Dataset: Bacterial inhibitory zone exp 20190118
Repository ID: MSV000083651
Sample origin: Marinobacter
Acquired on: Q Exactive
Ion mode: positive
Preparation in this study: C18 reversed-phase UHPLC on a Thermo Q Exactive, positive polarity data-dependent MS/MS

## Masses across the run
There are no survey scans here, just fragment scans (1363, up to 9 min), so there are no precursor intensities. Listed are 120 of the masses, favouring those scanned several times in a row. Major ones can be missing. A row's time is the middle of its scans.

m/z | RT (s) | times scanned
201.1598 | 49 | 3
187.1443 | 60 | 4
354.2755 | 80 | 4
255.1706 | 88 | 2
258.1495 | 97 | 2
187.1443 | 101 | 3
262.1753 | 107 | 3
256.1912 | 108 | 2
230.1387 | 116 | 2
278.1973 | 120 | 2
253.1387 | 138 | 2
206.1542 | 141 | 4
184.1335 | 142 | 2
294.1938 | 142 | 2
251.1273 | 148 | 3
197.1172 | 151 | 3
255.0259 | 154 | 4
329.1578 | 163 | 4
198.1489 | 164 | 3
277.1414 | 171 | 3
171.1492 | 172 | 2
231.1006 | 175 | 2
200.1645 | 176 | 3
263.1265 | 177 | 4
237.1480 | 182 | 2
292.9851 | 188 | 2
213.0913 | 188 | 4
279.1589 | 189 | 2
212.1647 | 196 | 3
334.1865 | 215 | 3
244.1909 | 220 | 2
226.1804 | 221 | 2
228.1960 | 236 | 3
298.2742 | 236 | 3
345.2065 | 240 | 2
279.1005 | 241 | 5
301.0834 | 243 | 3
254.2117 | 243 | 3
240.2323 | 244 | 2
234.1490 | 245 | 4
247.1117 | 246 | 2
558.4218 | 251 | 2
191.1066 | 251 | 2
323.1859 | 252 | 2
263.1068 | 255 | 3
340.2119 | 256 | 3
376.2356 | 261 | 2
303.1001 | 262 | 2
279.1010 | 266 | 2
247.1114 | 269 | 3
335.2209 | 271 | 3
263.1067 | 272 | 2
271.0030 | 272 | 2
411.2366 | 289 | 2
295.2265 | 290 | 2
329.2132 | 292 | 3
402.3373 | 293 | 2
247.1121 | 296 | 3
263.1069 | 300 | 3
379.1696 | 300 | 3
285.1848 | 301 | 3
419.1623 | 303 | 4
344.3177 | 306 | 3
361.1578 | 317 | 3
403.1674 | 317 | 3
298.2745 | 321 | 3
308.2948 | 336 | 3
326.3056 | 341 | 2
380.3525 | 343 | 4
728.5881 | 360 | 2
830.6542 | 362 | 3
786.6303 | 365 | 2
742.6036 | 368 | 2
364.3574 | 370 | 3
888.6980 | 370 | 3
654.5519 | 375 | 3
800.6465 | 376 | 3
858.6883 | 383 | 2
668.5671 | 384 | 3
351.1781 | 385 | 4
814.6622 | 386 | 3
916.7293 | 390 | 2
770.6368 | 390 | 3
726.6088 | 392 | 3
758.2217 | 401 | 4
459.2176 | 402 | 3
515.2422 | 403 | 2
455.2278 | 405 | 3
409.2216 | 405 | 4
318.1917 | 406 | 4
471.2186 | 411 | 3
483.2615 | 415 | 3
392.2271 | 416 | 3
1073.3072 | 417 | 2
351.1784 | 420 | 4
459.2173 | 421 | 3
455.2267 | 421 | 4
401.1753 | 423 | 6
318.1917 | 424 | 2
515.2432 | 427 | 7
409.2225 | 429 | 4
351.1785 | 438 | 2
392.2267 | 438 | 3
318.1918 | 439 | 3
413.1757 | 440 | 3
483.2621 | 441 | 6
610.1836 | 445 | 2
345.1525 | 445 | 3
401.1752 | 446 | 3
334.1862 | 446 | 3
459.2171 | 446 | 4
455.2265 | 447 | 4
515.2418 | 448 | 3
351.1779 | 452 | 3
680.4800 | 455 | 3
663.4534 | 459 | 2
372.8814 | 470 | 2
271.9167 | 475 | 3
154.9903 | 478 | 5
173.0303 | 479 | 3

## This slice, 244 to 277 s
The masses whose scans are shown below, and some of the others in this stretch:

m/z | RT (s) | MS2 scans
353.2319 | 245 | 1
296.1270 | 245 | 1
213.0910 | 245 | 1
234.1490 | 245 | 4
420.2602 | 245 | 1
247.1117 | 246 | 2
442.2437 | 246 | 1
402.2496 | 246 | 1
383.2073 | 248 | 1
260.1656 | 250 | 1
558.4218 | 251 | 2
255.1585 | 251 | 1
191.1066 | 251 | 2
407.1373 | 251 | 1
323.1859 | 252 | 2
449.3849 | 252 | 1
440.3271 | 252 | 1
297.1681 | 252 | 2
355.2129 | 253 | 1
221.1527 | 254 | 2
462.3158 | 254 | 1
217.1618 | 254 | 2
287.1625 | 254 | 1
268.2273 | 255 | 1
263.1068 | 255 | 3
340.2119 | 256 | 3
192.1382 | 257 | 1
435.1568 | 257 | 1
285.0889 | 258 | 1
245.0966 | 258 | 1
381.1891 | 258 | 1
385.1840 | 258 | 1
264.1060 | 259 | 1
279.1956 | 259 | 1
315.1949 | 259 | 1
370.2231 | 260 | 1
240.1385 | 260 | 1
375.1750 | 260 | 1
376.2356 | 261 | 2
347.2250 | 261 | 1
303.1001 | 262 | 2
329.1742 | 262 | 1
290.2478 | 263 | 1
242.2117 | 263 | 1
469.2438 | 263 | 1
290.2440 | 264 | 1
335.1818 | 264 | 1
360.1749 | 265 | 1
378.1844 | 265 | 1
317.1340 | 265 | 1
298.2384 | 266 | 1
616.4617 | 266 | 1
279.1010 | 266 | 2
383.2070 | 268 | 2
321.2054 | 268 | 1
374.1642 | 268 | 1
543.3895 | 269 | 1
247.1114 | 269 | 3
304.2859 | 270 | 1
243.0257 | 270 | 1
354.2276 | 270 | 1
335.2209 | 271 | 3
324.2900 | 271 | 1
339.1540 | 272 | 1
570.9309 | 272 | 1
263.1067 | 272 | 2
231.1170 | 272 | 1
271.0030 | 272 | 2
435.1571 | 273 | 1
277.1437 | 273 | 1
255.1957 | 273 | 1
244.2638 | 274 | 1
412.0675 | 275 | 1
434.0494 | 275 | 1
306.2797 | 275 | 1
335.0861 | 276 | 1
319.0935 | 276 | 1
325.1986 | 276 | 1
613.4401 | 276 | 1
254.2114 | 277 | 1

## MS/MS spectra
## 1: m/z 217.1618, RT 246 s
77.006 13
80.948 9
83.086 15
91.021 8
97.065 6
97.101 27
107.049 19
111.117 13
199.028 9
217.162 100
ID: Likely formula C12H24OS ([M+H]+, ion C12H25OS+).
Fragment ions:
m/z 77.006 C2H5OS+
m/z 83.086 C6H11+
m/z 91.021 C3H7OS+
m/z 97.065 C6H9O+
m/z 97.101 C7H13+
m/z 111.117 C8H15+
m/z 217.162 C12H25OS+ (precursor)

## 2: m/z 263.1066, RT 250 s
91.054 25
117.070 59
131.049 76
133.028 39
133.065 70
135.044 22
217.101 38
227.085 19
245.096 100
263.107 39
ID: The ion is C18H15O2+.
Fragment ions:
m/z 91.054 C7H7+
m/z 117.070 C9H9+
m/z 131.049 C9H7O+
m/z 133.028 C8H5O2+
m/z 133.065 C9H9O+
m/z 135.044 C8H7O2+
m/z 217.101 C17H13+ (CH2O2 lost)
m/z 227.085 C18H11+ (2 H2O lost)
m/z 245.096 C18H13O+ (H2O lost)
m/z 263.107 C18H15O2+ (precursor)

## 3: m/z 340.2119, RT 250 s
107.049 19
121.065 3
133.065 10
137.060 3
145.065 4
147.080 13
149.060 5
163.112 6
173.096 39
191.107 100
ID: The ion is C18H30NO5+.
Fragment ions:
m/z 107.049 C7H7O+
m/z 133.065 C9H9O+
m/z 147.080 C10H11O+
m/z 149.060 C9H9O2+
m/z 163.112 C11H15O+
m/z 173.096 C12H13O+
m/z 191.107 C12H15O2+

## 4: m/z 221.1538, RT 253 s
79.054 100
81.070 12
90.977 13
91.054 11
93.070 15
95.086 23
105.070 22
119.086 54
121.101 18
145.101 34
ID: Likely formula C14H20O2 ([M+H]+, ion C14H21O2+).
Fragment ions:
m/z 79.054 C6H7+
m/z 81.070 C6H9+
m/z 91.054 C7H7+
m/z 93.070 C7H9+
m/z 95.086 C7H11+
m/z 105.070 C8H9+
m/z 119.086 C9H11+
m/z 121.101 C9H13+
m/z 145.101 C11H13+ (C3H8O2 lost)

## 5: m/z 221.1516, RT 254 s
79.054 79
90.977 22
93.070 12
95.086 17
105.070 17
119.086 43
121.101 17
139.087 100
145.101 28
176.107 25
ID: Best ion formula, uncertain: C12H22NaO2+. This spectrum alone may not be enough to confirm it.
Fragment ions:
m/z 79.054 C6H7+
m/z 93.070 C7H9+
m/z 95.086 C7H11+
m/z 105.070 C8H9+
m/z 119.086 C9H11+
m/z 121.101 C9H13+

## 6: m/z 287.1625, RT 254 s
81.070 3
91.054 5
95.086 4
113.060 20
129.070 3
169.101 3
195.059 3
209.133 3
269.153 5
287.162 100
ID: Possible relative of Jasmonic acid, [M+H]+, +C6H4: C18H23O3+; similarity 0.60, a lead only. Ranked ion formulas (unconfirmed): C18H23O3+, score 0.86. If C18H23O3+: assigned product ions: 269.153 C18H21O2+, 209.133 C16H17+, 169.101 C13H13+, 129.070 C10H9+, 113.060 C6H9O2+, 95.086 C7H11+, 91.054 C7H7+, 81.070 C6H9+. Neutral losses: H2O to 269.153.

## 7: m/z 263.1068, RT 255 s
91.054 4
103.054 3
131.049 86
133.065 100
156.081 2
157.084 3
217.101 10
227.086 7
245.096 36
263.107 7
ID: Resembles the [M+H-H2O]+ spectrum of Enterolactone (O=C1OCC(Cc2cccc(O)c2)C1Cc1cccc(O)c1, m/z 281.1172); the precursor differs by -H2O. (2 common, 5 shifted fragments) That gives C18H15O2+. The scaffold is a hypothesis.
Fragment ions:
m/z 103.054 C8H7+
m/z 131.049 C9H7O+
m/z 133.065 C9H9O+
m/z 217.101 C17H13+ (CH2O2 lost)
m/z 227.086 C18H11+ (2 H2O lost)
m/z 245.096 C18H13O+ (H2O lost)
m/z 263.107 C18H15O2+ (precursor)

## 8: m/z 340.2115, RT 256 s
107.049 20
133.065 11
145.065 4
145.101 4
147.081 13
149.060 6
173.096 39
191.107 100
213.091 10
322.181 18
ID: The ion is C18H30NO5+.
Fragment ions:
m/z 107.049 C7H7O+
m/z 133.065 C9H9O+
m/z 145.065 C10H9O+
m/z 145.101 C11H13+
m/z 147.081 C10H11O+
m/z 149.060 C9H9O2+
m/z 173.096 C12H13O+
m/z 191.107 C12H15O2+

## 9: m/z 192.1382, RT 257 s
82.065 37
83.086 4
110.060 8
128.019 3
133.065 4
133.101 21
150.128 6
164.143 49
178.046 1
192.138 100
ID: Likely formula C12H17NO ([M+H]+, ion C12H18NO+).
Fragment ions:
m/z 82.065 C5H8N+
m/z 83.086 C6H11+
m/z 110.060 C6H8NO+ (C6H10 lost)
m/z 133.065 C9H9O+ (C3H9N lost)
m/z 133.101 C10H13+ (C2H5NO lost)
m/z 150.128 C10H16N+ (C2H2O lost)
m/z 164.143 C11H18N+ (CO lost)
m/z 192.138 C12H18NO+ (precursor)
Chance of each structure for C12H17NO [M+H]+:
5-cyclohexyl-1-methylpyrrole-2-carbaldehyde, Cn1c(C=O)ccc1C1CCCCC1: 0.45
5-cyclohexyl-1-methylpyrrole-3-carbaldehyde, Cn1cc(C=O)cc1C1CCCCC1: 0.11
not listed: 0.44

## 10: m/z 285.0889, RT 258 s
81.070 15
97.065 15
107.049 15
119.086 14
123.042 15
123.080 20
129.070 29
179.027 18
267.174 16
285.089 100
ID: The ion is C18H14NaO2+. This ion alone may not settle the call.

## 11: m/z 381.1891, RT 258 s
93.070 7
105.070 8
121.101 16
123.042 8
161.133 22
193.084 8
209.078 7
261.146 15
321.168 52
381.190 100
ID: Likely formula C18H30O7 ([M+Na]+, ion C18H30NaO7+). A better scan would help confirm this.
Fragment ions:
m/z 93.070 C7H9+
m/z 105.070 C8H9+
m/z 121.101 C9H13+
m/z 123.042 C5H8NaO2+
m/z 161.133 C12H17+
m/z 193.084 C9H14NaO3+
m/z 209.078 C9H14NaO4+
m/z 261.146 C14H22NaO3+
m/z 321.168 C16H26NaO5+ (C2H4O2 lost)
m/z 381.190 C18H30NaO7+ (precursor)

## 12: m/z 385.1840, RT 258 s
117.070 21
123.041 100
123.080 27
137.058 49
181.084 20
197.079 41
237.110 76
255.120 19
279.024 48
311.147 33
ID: Ranked ion formulas (unconfirmed): C17H30NaO8+, score 0.15. Fragments with one fitting formula: 117.070 C9H9+.

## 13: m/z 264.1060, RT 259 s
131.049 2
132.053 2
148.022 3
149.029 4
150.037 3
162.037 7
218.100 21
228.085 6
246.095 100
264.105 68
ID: Likely formula C14H17NO2S ([M+H]+, ion C14H18NO2S+). Likely class: Benzothiazoles.
Fragment ions:
m/z 162.037 C9H8NS+
m/z 218.100 C13H16NS+ (CH2O2 lost)
m/z 228.085 C14H14NS+ (2 H2O lost)
m/z 246.095 C14H16NOS+ (H2O lost)
m/z 264.105 C14H18NO2S+ (precursor)
Chance of each structure for C14H17NO2S [M+H]+:
7-(1,3-benzothiazol-2-yl)heptanoic acid, O=C(O)CCCCCCc1nc2ccccc2s1 (in silico): 0.22
not listed: 0.78

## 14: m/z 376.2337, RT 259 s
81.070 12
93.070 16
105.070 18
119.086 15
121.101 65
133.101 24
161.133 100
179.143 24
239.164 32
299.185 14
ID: Likely formula C18H30O7 ([M+NH4]+, ion C18H34NO7+).
Fragment ions:
m/z 81.070 C6H9+
m/z 93.070 C7H9+
m/z 105.070 C8H9+
m/z 119.086 C9H11+
m/z 121.101 C9H13+
m/z 133.101 C10H13+
m/z 161.133 C12H17+
m/z 179.143 C12H19O+
m/z 239.164 C14H23O3+
m/z 299.185 C16H27O5+ (C2H7NO2 lost)

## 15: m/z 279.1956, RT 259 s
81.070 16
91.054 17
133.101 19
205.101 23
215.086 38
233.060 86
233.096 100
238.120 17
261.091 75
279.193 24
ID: The ion is C17H27O3+. Much of the strong signal is not assigned to this ion.

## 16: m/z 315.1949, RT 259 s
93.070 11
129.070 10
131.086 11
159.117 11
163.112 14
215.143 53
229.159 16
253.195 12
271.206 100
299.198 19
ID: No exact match. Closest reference: 7-hydroxy-1,4a-dimethyl-9-oxo-7-propan-2-yl-2,3,4,4b,5,6,10,10a-octahydrophenanthrene-1-carboxylic acid, CC(C)C1(O)C=C2C(=O)CC3C(C)(C(=O)O)CCCC3(C)C2CC1 ([M+H-H2O]+ 317.2111), shifted by -2.0157 (-H2). (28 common, 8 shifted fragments) That gives C20H27O3+. Treat the relationship as a lead only.
Fragment ions:
m/z 93.070 C7H9+
m/z 129.070 C10H9+
m/z 131.086 C10H11+
m/z 159.117 C12H15+
m/z 163.112 C11H15O+
m/z 215.143 C15H19O+
m/z 253.195 C19H25+ (CH2O3 lost)
m/z 271.206 C19H27O+ (CO2 lost)

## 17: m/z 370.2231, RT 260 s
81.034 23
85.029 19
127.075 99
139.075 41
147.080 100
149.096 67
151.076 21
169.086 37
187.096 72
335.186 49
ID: Ranked ion formulas (unconfirmed): C19H32NO6+, score 0.80. If C19H32NO6+: peaks explained: 335.186 C19H27O5+, 187.096 C9H15O4+, 169.086 C9H13O3+, 151.076 C9H11O2+, 149.096 C10H13O+, 147.080 C10H11O+, 139.075 C8H11O2+, 127.075 C7H11O2+, 85.029 C4H5O2+, 81.034 C5H5O+. Neutral losses: H2O + NH3 to 335.186.

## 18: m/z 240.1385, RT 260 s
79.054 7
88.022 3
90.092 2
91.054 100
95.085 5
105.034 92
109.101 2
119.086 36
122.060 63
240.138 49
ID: [M+H]+ of C16H17NO, probably N-[(2R)-1-phenylpropan-2-yl]benzamide, CC(Cc1ccccc1)NC(=O)c1ccccc1. Likely class: Benzene and substituted derivatives.
Fragment ions:
m/z 79.054 C6H7+
m/z 91.054 C7H7+ benzyl/tropylium
m/z 95.085 C7H11+
m/z 105.034 C7H5O+ benzoyl
m/z 119.086 C9H11+
m/z 122.060 C7H8NO+
m/z 240.138 C16H18NO+ (precursor)
Chance of each structure for C16H17NO [M+H]+:
N-[(2R)-1-phenylpropan-2-yl]benzamide, CC(Cc1ccccc1)NC(=O)c1ccccc1: 0.70
not listed: 0.30

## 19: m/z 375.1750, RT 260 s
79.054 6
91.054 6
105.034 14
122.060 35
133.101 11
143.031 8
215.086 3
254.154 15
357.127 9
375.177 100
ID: Fragments with one fitting formula: 133.101 C10H13+, 91.054 C7H7+, 79.054 C6H7+. Often a marker: 91.054 (benzyl or tropylium); isomers are possible.

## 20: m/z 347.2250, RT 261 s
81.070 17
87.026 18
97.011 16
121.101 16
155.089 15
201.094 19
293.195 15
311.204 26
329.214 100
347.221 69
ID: Ranked ion formulas (unconfirmed): C18H35O4S+, score 0.70. If right, neutral C18H34O4S, [M+H]+. If C18H35O4S+: fragments: 329.214 C18H33O3S+, 311.204 C18H31O2S+, 293.195 C18H29OS+, 201.094 C10H17O2S+, 155.089 C9H15S+, 121.101 C9H13+, 97.011 C5H5S+, 87.026 C4H7S+, 81.070 C6H9+. Neutral losses: H2O to 329.214, 2 H2O to 311.204, 3 H2O to 293.195.

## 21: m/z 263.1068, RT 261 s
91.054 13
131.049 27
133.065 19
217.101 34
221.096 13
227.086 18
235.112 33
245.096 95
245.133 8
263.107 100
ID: The ion is C18H15O2+.
Fragment ions:
m/z 91.054 C7H7+
m/z 131.049 C9H7O+
m/z 133.065 C9H9O+
m/z 217.101 C17H13+ (CH2O2 lost)
m/z 221.096 C16H13O+ (C2H2O lost)
m/z 227.086 C18H11+ (2 H2O lost)
m/z 235.112 C17H15O+ (CO lost)
m/z 245.096 C18H13O+ (H2O lost)
m/z 263.107 C18H15O2+ (precursor)

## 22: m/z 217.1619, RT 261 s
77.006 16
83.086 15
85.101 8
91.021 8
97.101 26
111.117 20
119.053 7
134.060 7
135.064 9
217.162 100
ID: Likely formula C12H24OS ([M+H]+, ion C12H25OS+).
Fragment ions:
m/z 77.006 C2H5OS+
m/z 83.086 C6H11+
m/z 85.101 C6H13+
m/z 91.021 C3H7OS+
m/z 97.101 C7H13+
m/z 111.117 C8H15+
m/z 119.053 C5H11OS+ (C7H14 lost)
m/z 217.162 C12H25OS+ (precursor)

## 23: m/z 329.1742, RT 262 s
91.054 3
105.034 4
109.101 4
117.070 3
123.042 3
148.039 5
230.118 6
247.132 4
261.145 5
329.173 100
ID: Best ion formula, uncertain: C20H25O4+. A better scan would help confirm this.
Fragment ions:
m/z 91.054 C7H7+
m/z 105.034 C7H5O+
m/z 109.101 C8H13+
m/z 117.070 C9H9+
m/z 247.132 C15H19O3+ (C5H6O lost)
m/z 329.173 C20H25O4+ (precursor)

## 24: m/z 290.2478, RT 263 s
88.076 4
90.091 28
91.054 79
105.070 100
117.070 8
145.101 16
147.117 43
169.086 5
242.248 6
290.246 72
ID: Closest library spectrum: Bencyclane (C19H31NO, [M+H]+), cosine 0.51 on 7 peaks; too weak to name it. Ranked ion formulas (unconfirmed): C19H32NO+, score 0.68. If right, neutral C19H31NO, [M+H]+. If C19H32NO+: fragment formulas: 147.117 C11H15+, 145.101 C11H13+, 117.070 C9H9+, 105.070 C8H9+, 91.054 C7H7+, 90.091 C4H12NO+.

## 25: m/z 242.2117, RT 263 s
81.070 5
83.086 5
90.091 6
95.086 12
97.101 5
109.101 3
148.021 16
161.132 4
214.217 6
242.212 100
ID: The ion is C14H28NO2+.
Fragment ions:
m/z 81.070 C6H9+
m/z 83.086 C6H11+
m/z 90.091 C4H12NO+
m/z 95.086 C7H11+
m/z 97.101 C7H13+
m/z 109.101 C8H13+
m/z 161.132 C12H17+
m/z 214.217 C13H28NO+ (CO lost)
m/z 242.212 C14H28NO2+ (precursor)

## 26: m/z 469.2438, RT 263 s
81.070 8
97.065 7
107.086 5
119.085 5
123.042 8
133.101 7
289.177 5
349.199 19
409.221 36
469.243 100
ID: Fragments with one fitting formula: 133.101 C10H13+, 119.085 C9H11+, 107.086 C8H11+, 81.070 C6H9+.

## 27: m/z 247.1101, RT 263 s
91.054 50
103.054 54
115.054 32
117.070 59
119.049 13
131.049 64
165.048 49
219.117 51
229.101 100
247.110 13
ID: Likely formula C18H14O ([M+H]+, ion C18H15O+).
Fragment ions:
m/z 91.054 C7H7+
m/z 103.054 C8H7+
m/z 115.054 C9H7+
m/z 117.070 C9H9+
m/z 119.049 C8H7O+
m/z 131.049 C9H7O+
m/z 219.117 C17H15+ (CO lost)
m/z 229.101 C18H13+ (H2O lost)
m/z 247.110 C18H15O+ (precursor)

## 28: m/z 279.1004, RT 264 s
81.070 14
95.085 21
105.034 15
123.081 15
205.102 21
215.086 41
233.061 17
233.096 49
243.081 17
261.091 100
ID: Likely formula C18H14O3 ([M+H]+, ion C18H15O3+).
Fragment ions:
m/z 81.070 C6H9+
m/z 105.034 C7H5O+
m/z 205.102 C16H13+ (C2H2O3 lost)
m/z 215.086 C17H11+ (CH2O2 + H2O lost)
m/z 233.061 C16H9O2+ (C2H6O lost)
m/z 233.096 C17H13O+ (CH2O2 lost)
m/z 243.081 C18H11O+ (2 H2O lost)
m/z 261.091 C18H13O2+ (H2O lost)

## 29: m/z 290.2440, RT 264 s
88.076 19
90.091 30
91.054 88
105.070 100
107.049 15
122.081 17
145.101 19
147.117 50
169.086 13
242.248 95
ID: Fragments with one fitting formula: 122.081 C4H12NO3+, 90.091 C4H12NO+, 88.076 C4H10NO+.

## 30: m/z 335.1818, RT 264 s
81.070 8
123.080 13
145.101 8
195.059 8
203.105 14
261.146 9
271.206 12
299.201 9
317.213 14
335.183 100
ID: Best ion formula, uncertain: C17H28NaO5+. This spectrum alone may not be enough to confirm it.
Fragment ions:
m/z 81.070 C6H9+
m/z 123.080 C8H11O+
m/z 145.101 C11H13+
m/z 203.105 C11H16NaO2+
m/z 261.146 C14H22NaO3+ (C3H6O2 lost)
m/z 335.183 C17H28NaO5+ (precursor)

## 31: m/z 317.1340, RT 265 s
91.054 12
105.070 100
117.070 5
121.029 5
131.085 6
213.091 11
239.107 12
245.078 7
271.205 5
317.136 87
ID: Likely formula C16H22O5 ([M+Na]+, ion C16H22NaO5+).
Fragment ions:
m/z 91.054 C7H7+
m/z 105.070 C8H9+
m/z 117.070 C9H9+
m/z 121.029 C7H5O2+
m/z 131.085 C10H11+
m/z 213.091 C14H13O2+
m/z 239.107 C16H15O2+
m/z 245.078 C12H14NaO4+ (C4H8O lost)
m/z 317.136 C16H22NaO5+ (precursor)

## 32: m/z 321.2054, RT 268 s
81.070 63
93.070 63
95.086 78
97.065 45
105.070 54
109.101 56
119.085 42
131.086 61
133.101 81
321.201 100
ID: [M+H]+ of C19H28O4. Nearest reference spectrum 3-HYDROXY-4-(SUCCIN-2-YL)-CARYOLANE delta-LACTONE, CC12CCC3C(CC3(C)C)C3(C1)OC(=O)CC(C(=O)O)C3CC2; the fit is partial, so an isomer is as likely. Belongs to Organoheterocyclic compounds / Lactones.
Fragment ions:
m/z 81.070 C6H9+
m/z 93.070 C7H9+
m/z 95.086 C7H11+
m/z 105.070 C8H9+
m/z 109.101 C8H13+
m/z 119.085 C9H11+
m/z 131.086 C10H11+
m/z 133.101 C10H13+

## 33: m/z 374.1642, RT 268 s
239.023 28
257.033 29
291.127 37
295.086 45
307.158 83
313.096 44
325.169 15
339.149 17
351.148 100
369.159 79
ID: Unknown.

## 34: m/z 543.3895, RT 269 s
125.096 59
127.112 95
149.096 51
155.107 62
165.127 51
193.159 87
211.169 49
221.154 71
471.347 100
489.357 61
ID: Likely formula C30H54O8 ([M+H]+, ion C30H55O8+). Likely class: Prenol lipids.
Fragment ions:
m/z 125.096 C8H13O+
m/z 127.112 C8H15O+
m/z 149.096 C10H13O+
m/z 155.107 C9H15O2+
m/z 165.127 C11H17O+
m/z 193.159 C13H21O+
m/z 211.169 C13H23O2+
m/z 221.154 C14H21O2+
m/z 471.347 C30H47O4+
m/z 489.357 C30H49O5+ (3 H2O lost)

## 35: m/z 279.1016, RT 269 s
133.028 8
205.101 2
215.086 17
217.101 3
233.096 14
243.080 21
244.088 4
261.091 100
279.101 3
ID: Likely formula C18H14O3 ([M+H]+, ion C18H15O3+).
Fragment ions:
m/z 133.028 C8H5O2+
m/z 215.086 C17H11+ (CH2O2 + H2O lost)
m/z 233.096 C17H13O+ (CH2O2 lost)
m/z 243.080 C18H11O+ (2 H2O lost)
m/z 261.091 C18H13O2+ (H2O lost)
m/z 279.101 C18H15O3+ (precursor)

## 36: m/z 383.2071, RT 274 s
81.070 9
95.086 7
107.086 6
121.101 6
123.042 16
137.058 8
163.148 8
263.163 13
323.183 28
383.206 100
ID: Fragments with one fitting formula: 163.148 C12H19+, 121.101 C9H13+, 107.086 C8H11+, 95.086 C7H11+, 81.070 C6H9+.

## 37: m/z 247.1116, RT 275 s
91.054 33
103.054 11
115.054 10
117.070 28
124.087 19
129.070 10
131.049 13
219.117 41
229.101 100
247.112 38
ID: The ion is C18H15O+.
Fragment ions:
m/z 91.054 C7H7+
m/z 103.054 C8H7+
m/z 115.054 C9H7+
m/z 117.070 C9H9+
m/z 129.070 C10H9+
m/z 131.049 C9H7O+
m/z 219.117 C17H15+ (CO lost)
m/z 229.101 C18H13+ (H2O lost)
m/z 247.112 C18H15O+ (precursor)

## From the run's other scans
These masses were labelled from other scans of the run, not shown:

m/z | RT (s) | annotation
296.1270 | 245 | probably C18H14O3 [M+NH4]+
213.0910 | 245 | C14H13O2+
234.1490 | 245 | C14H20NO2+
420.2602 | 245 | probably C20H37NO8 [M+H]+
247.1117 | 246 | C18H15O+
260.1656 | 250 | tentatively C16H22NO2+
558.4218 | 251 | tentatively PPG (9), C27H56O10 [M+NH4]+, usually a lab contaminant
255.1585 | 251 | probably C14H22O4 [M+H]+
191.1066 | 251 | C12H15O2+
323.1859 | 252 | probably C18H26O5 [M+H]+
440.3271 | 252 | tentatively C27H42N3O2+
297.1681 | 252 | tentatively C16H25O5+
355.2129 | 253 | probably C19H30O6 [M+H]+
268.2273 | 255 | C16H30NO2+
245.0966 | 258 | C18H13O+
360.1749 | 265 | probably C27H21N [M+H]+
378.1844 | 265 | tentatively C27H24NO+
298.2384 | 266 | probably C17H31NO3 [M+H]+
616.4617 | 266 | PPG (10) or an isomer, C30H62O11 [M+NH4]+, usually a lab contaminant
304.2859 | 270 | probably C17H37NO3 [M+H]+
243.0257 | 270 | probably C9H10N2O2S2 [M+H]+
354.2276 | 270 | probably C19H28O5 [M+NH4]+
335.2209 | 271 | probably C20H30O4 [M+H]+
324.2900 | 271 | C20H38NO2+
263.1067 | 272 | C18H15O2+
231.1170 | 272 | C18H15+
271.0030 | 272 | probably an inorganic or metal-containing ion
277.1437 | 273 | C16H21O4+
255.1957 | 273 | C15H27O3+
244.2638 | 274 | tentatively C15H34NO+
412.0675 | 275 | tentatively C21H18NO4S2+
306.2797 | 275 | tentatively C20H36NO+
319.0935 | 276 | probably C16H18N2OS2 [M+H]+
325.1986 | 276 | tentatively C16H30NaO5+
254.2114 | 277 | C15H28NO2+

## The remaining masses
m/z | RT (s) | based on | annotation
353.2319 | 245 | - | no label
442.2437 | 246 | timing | probably [M+Na]+ of the molecule that gives 420.2602 (C20H37NO8)
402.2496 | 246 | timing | probably [M+H-H2O]+ of the molecule that gives 420.2602 (C20H37NO8)
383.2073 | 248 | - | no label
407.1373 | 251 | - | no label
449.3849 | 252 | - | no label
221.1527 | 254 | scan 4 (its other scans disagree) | probably C14H20O2 [M+H]+
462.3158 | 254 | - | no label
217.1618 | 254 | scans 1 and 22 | probably C12H24OS [M+H]+
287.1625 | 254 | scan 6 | no label
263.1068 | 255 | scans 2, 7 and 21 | C18H15O2+
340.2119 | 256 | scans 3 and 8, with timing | probably [M+NH4]+ of the molecule that gives 323.1859 (C18H26O5)
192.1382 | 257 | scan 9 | probably C12H17NO [M+H]+
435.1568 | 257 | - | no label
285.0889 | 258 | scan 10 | probably C18H14NaO2+
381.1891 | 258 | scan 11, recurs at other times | probably C18H30O7 [M+Na]+ (perhaps background, or a peak's tail)
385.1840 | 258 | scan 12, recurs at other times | no label (perhaps background, or a peak's tail)
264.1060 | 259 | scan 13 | probably C14H17NO2S [M+H]+
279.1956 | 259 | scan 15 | probably C17H27O3+ (the spectrum may be mixed)
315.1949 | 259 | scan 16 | C20H27O3+
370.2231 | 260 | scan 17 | no label
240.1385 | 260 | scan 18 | likely N-[(2R)-1-phenylpropan-2-yl]benzamide, C16H17NO [M+H]+
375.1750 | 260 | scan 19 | no label
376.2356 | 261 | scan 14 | probably C18H30O7 [M+NH4]+
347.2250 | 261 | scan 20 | no label
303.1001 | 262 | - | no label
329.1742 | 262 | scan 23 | tentatively C20H25O4+
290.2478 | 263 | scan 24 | no label
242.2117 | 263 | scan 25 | C14H28NO2+
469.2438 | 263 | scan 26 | no label
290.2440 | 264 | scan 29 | no label
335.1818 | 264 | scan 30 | tentatively C17H28NaO5+
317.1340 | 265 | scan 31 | probably C16H22O5 [M+Na]+
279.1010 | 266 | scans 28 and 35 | probably C18H14O3 [M+H]+
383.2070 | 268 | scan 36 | no label
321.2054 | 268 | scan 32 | tentatively 3-HYDROXY-4-(SUCCIN-2-YL)-CARYOLANE delta-LACTONE or an isomer, C19H28O4 [M+H]+
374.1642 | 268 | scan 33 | no label
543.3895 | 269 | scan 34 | probably C30H54O8 [M+H]+
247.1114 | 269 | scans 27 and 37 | probably C18H14O [M+H]+
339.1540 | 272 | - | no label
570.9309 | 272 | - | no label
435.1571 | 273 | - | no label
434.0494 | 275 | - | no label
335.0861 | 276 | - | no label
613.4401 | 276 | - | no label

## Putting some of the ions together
- At 245 s, 3 masses probably come from one molecule, C20H37NO8: 420.2602 [M+H]+, 442.2437 [M+Na]+ and 402.2496 [M+H-H2O]+.
- At 252 s, 2 masses probably come from one molecule, C18H26O5: 323.1859 [M+H]+ and 340.2119 [M+NH4]+.